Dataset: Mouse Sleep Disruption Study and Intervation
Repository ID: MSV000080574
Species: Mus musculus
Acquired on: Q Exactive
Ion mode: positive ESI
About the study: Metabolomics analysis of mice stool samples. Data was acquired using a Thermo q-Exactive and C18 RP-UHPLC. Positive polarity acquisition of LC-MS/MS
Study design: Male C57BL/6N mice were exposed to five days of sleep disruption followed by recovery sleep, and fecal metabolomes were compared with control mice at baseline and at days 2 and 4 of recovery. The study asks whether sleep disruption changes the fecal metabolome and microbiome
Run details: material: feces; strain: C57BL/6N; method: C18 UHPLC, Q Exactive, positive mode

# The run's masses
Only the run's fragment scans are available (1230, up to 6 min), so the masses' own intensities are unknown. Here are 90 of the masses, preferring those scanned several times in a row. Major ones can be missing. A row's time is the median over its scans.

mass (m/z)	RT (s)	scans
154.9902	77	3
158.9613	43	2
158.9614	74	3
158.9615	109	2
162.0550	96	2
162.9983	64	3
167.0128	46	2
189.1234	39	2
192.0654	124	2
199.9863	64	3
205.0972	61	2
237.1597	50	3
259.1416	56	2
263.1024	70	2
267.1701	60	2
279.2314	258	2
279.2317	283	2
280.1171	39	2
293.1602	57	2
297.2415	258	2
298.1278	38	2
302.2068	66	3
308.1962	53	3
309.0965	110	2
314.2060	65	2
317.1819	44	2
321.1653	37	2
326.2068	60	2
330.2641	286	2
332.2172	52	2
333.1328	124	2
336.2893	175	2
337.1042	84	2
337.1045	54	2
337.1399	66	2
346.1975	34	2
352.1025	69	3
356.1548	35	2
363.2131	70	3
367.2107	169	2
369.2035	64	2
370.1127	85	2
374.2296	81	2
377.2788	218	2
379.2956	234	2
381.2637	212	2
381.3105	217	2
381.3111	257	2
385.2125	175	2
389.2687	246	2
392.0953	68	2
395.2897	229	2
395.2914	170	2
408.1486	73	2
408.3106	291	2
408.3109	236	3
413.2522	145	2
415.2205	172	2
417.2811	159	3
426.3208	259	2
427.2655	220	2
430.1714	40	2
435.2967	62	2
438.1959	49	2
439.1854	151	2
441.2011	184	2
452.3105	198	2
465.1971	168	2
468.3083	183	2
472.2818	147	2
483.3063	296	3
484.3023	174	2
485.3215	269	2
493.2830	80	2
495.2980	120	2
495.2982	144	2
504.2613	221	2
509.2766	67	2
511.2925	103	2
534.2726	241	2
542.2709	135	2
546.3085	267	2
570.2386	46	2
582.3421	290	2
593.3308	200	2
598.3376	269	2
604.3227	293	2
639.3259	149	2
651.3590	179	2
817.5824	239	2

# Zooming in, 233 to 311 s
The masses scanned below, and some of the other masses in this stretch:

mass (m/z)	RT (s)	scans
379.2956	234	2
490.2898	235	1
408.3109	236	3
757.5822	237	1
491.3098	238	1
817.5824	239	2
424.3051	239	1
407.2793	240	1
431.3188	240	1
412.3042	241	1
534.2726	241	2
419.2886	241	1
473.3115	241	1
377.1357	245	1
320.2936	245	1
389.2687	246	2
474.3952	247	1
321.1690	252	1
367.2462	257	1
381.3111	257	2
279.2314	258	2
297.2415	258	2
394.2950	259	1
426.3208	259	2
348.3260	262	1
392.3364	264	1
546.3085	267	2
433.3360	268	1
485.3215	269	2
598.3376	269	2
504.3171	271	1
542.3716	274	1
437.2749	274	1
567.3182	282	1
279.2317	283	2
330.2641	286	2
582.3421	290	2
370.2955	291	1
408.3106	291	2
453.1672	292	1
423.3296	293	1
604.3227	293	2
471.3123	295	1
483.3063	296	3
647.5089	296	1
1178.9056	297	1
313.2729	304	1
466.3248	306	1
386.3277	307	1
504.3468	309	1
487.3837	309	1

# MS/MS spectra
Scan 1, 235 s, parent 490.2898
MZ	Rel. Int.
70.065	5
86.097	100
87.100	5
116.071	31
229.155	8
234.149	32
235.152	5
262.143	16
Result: Assigned product ions: 234.149 C14H20NO2+, 116.071 C5H10NO2+, 86.097 C5H12N+. Ion formula probably C26H40N3O6+. Likely class: Carboxylic acids and derivatives.

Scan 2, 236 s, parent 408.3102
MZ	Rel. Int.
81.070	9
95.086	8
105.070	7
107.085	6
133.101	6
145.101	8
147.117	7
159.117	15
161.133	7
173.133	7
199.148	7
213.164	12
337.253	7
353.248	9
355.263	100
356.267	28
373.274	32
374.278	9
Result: Precursor loses H2O + NH3 to 373.274. Assigned ions: 373.274 C24H37O3+, 355.263 C24H35O2+, 213.164 C16H21+, 159.117 C12H15+, 145.101 C11H13+, 81.070 C6H9+. [M+NH4]+ of C24H38O4; a weak lead is 7alpha-hydroxy-3-oxo-5beta-cholan-24-oate, CC(CCC(=O)O)C1CCC2C3C(O)CC4CC(=O)CCC4(C)C3CCC12C or something close to it. Likely class: Steroids and steroid derivatives.

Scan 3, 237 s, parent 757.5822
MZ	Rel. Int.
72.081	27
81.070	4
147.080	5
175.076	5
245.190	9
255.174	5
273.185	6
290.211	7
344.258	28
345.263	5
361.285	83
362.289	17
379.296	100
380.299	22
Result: Peaks explained: 379.296 C22H39N2O3+, 361.285 C22H37N2O2+, 344.258 C22H34NO2+. Ion formula probably C44H77N4O6+.

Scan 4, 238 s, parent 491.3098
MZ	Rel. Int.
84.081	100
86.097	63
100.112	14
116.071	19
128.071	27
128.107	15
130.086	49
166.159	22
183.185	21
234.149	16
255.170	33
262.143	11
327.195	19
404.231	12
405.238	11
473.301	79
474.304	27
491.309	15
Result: Precursor loses H2O to 473.301. Assigned ions: 473.301 C27H41N2O5+, 255.170 C13H23N2O3+, 130.086 C6H12NO2+, 128.071 C6H10NO2+, 86.097 C5H12N+, 84.081 C5H10N+. Ion formula probably C27H43N2O6+.

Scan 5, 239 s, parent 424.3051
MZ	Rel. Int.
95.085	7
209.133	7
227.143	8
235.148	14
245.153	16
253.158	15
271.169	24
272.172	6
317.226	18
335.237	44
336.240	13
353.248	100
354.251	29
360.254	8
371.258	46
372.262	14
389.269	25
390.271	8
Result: Precursor loses H2O + NH3 to 389.269. Assigned ions: 389.269 C24H37O4+, 371.258 C24H35O3+, 353.248 C24H33O2+, 335.237 C24H31O+. Tentatively 7-Ketodeoxycholic acid, CC(CCC(=O)O)C1CCC2C3C(=O)CC4CC(O)CCC4(C)C3CC(O)C12C (C24H38O5, [M+NH4]+). Likely class: Steroids and steroid derivatives.
Candidates for C24H38O5 [M+NH4]+, with the chance of each:
0.67 7-Ketodeoxycholic acid, CC(CCC(=O)O)C1CCC2C3C(=O)CC4CC(O)CCC4(C)C3CC(O)C12C
0.33 none of these

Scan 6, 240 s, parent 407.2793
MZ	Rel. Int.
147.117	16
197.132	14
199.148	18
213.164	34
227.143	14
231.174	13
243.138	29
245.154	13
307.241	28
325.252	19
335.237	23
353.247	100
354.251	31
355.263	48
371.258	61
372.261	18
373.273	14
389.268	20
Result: Appears at about the same time as scan 5, and together they fit one molecule, C24H38O5, as [M+NH4]+ there and [M+H]+ here. From this scan alone: Losses: H2O (water) to 389.268, H4O2 (two waters) to 371.258. Tentative: 3-alpha-7-beta-12-keto (C24H38O5, [M+H]+), C1C(=O)C2(C)C(C(C)CCC(=O)O)CCC2C2C(O)CC3CC(O)CCC3(C)C12, or a close isomer. (Lipids and lipid-like molecules / Steroids and steroid derivatives)

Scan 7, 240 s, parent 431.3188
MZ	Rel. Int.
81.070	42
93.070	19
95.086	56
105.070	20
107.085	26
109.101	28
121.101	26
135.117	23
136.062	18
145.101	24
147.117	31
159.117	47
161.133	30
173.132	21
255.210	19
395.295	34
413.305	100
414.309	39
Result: Low-mass fragments fit 161.133 C12H17+, 159.117 C12H15+, 147.117 C11H15+, 95.086 C7H11+, 81.070 C6H9+.

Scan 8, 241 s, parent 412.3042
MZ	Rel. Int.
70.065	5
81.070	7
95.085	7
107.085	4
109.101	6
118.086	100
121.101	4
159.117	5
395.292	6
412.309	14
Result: Fragments: 118.086 C5H12NO2+, 95.085 C7H11+. Ion formula probably C23H42NO5+.

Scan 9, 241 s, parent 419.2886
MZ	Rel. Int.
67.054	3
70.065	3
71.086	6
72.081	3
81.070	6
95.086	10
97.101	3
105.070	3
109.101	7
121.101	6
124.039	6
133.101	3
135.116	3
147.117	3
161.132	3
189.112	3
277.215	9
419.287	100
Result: Ion formula probably C22H40N2NaO4+. Another ion of the same compound would help confirm this.

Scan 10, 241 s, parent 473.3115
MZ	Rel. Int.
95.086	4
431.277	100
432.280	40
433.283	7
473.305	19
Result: Ion formula probably C26H41N4O4+. The call may need more than this one scan.
Candidates for C13H20N2O2 [2M+H]+, with the chance of each:
0.14 N-(4-aminobutyl)-3-(4-hydroxyphenyl)propanimidic acid, NCCCCNC(=O)CCc1ccc(O)cc1
0.09 N-(4-aminobutyl)-3-(2-hydroxyphenyl)propanamide, NCCCCNC(=O)CCc1ccccc1O
0.07 N-(4-aminobutyl)-3-phenoxypropanamide, NCCCCNC(=O)CCOc1ccccc1
0.70 none of these

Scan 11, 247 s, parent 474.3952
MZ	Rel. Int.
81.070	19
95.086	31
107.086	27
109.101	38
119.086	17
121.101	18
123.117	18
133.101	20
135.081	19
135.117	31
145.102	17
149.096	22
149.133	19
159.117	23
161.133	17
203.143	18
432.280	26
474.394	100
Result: Fragments: 159.117 C12H15+, 149.096 C10H13O+, 135.117 C10H15+, 109.101 C8H13+, 107.086 C8H11+, 95.086 C7H11+. C30H52NO3+; most likely C30H48O3 as [M+NH4]+. No structure assigned. Likely class: Prenol lipids.

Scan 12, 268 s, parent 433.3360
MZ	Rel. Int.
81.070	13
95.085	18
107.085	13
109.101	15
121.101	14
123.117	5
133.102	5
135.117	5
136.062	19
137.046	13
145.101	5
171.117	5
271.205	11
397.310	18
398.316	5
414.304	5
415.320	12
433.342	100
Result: Low-mass fragments fit 121.101 C9H13+, 109.101 C8H13+, 107.085 C8H11+, 95.085 C7H11+, 81.070 C6H9+.

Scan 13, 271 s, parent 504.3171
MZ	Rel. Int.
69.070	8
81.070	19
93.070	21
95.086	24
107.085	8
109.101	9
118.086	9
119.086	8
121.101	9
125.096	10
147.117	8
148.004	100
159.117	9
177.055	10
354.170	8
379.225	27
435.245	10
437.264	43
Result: Low-mass fragments fit 159.117 C12H15+, 121.101 C9H13+, 95.086 C7H11+, 93.070 C7H9+, 81.070 C6H9+.

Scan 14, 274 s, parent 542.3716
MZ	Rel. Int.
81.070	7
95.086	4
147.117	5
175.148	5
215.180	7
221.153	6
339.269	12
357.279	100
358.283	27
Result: Assigned ions: 215.180 C16H23+, 81.070 C6H9+. C29H52NO8+; most likely C29H48O8 as [M+NH4]+. No structure assigned. Some main peaks are unassigned, so the spectrum may be mixed.

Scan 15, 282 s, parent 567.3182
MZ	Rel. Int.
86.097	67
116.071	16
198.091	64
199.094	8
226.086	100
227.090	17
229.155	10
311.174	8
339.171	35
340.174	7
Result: Low-mass fragments fit 116.071 C5H10NO2+, 86.097 C5H12N+. Often a marker: 86.097 (leucine or isoleucine immonium); isomers are possible. Ranked ion formulas (unconfirmed): C31H43N4O6+ 0.11.

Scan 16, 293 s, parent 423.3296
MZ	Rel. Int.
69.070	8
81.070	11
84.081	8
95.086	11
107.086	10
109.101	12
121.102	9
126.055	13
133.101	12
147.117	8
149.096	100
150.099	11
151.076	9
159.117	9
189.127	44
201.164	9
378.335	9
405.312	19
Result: Ion formula probably C25H44NO4+. Likely class: Fatty Acyls. What was isolated is the M+1 isotope of that ion.

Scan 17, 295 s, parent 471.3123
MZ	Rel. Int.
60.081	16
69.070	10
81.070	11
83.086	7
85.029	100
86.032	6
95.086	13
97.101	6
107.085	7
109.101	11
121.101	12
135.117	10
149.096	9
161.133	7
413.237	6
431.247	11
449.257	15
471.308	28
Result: Ion formula probably C29H43O5+. A better scan would help confirm this.

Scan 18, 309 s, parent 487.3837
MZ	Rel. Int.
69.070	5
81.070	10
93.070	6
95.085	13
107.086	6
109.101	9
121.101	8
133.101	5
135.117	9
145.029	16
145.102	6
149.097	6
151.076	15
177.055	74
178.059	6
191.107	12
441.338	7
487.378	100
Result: Low-mass fragments fit 135.117 C10H15+, 121.101 C9H13+, 109.101 C8H13+, 95.085 C7H11+, 81.070 C6H9+.

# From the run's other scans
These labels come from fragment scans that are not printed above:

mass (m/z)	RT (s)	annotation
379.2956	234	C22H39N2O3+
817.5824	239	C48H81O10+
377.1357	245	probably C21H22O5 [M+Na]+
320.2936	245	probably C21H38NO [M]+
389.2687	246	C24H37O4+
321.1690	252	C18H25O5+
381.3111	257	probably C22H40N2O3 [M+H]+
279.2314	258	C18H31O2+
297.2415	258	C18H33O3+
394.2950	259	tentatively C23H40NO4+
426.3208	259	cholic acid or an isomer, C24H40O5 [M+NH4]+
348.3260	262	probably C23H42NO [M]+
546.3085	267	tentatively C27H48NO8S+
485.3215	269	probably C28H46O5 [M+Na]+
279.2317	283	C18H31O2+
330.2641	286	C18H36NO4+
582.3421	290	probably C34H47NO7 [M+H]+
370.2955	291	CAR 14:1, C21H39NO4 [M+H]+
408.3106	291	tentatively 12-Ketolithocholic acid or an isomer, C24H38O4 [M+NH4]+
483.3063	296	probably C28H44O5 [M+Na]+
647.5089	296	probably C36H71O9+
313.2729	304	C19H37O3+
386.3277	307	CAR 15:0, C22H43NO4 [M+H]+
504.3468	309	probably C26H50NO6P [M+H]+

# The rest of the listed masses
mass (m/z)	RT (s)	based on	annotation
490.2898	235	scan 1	tentatively C26H40N3O6+
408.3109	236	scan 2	tentatively 7alpha-hydroxy-3-oxo-5beta-cholan-24-oate or an isomer, C24H38O4 [M+NH4]+
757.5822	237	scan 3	tentatively C44H77N4O6+
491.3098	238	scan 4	tentatively C27H43N2O6+
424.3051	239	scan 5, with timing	tentatively 7-Ketodeoxycholic acid, C24H38O5 [M+NH4]+, though it may just be [M+NH4]+ of the molecule that gives 407.2793 (tentatively 3-alpha-7-beta-12-keto or an isomer)
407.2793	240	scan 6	tentatively 3-alpha-7-beta-12-keto or an isomer, C24H38O5 [M+H]+
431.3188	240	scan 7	unknown
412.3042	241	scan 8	tentatively C23H42NO5+
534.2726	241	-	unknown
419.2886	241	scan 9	tentatively C22H40N2NaO4+
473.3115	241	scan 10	tentatively C26H41N4O4+
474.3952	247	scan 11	probably C30H48O3 [M+NH4]+
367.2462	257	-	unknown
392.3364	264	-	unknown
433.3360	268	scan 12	unknown
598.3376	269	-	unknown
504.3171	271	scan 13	unknown
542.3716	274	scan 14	probably C29H48O8 [M+NH4]+ (the spectrum may be mixed)
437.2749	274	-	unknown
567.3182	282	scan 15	unknown
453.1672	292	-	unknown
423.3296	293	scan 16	perhaps an isotope peak of C25H44NO4+
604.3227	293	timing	probably [M+Na]+ of the molecule that gives 582.3421 (C34H47NO7)
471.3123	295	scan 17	tentatively C29H43O5+
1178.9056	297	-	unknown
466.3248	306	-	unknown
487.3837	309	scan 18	unknown

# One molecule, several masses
- At 290 s, 2 masses probably come from one molecule, C34H47NO7: 582.3421 [M+H]+ and 604.3227 [M+Na]+.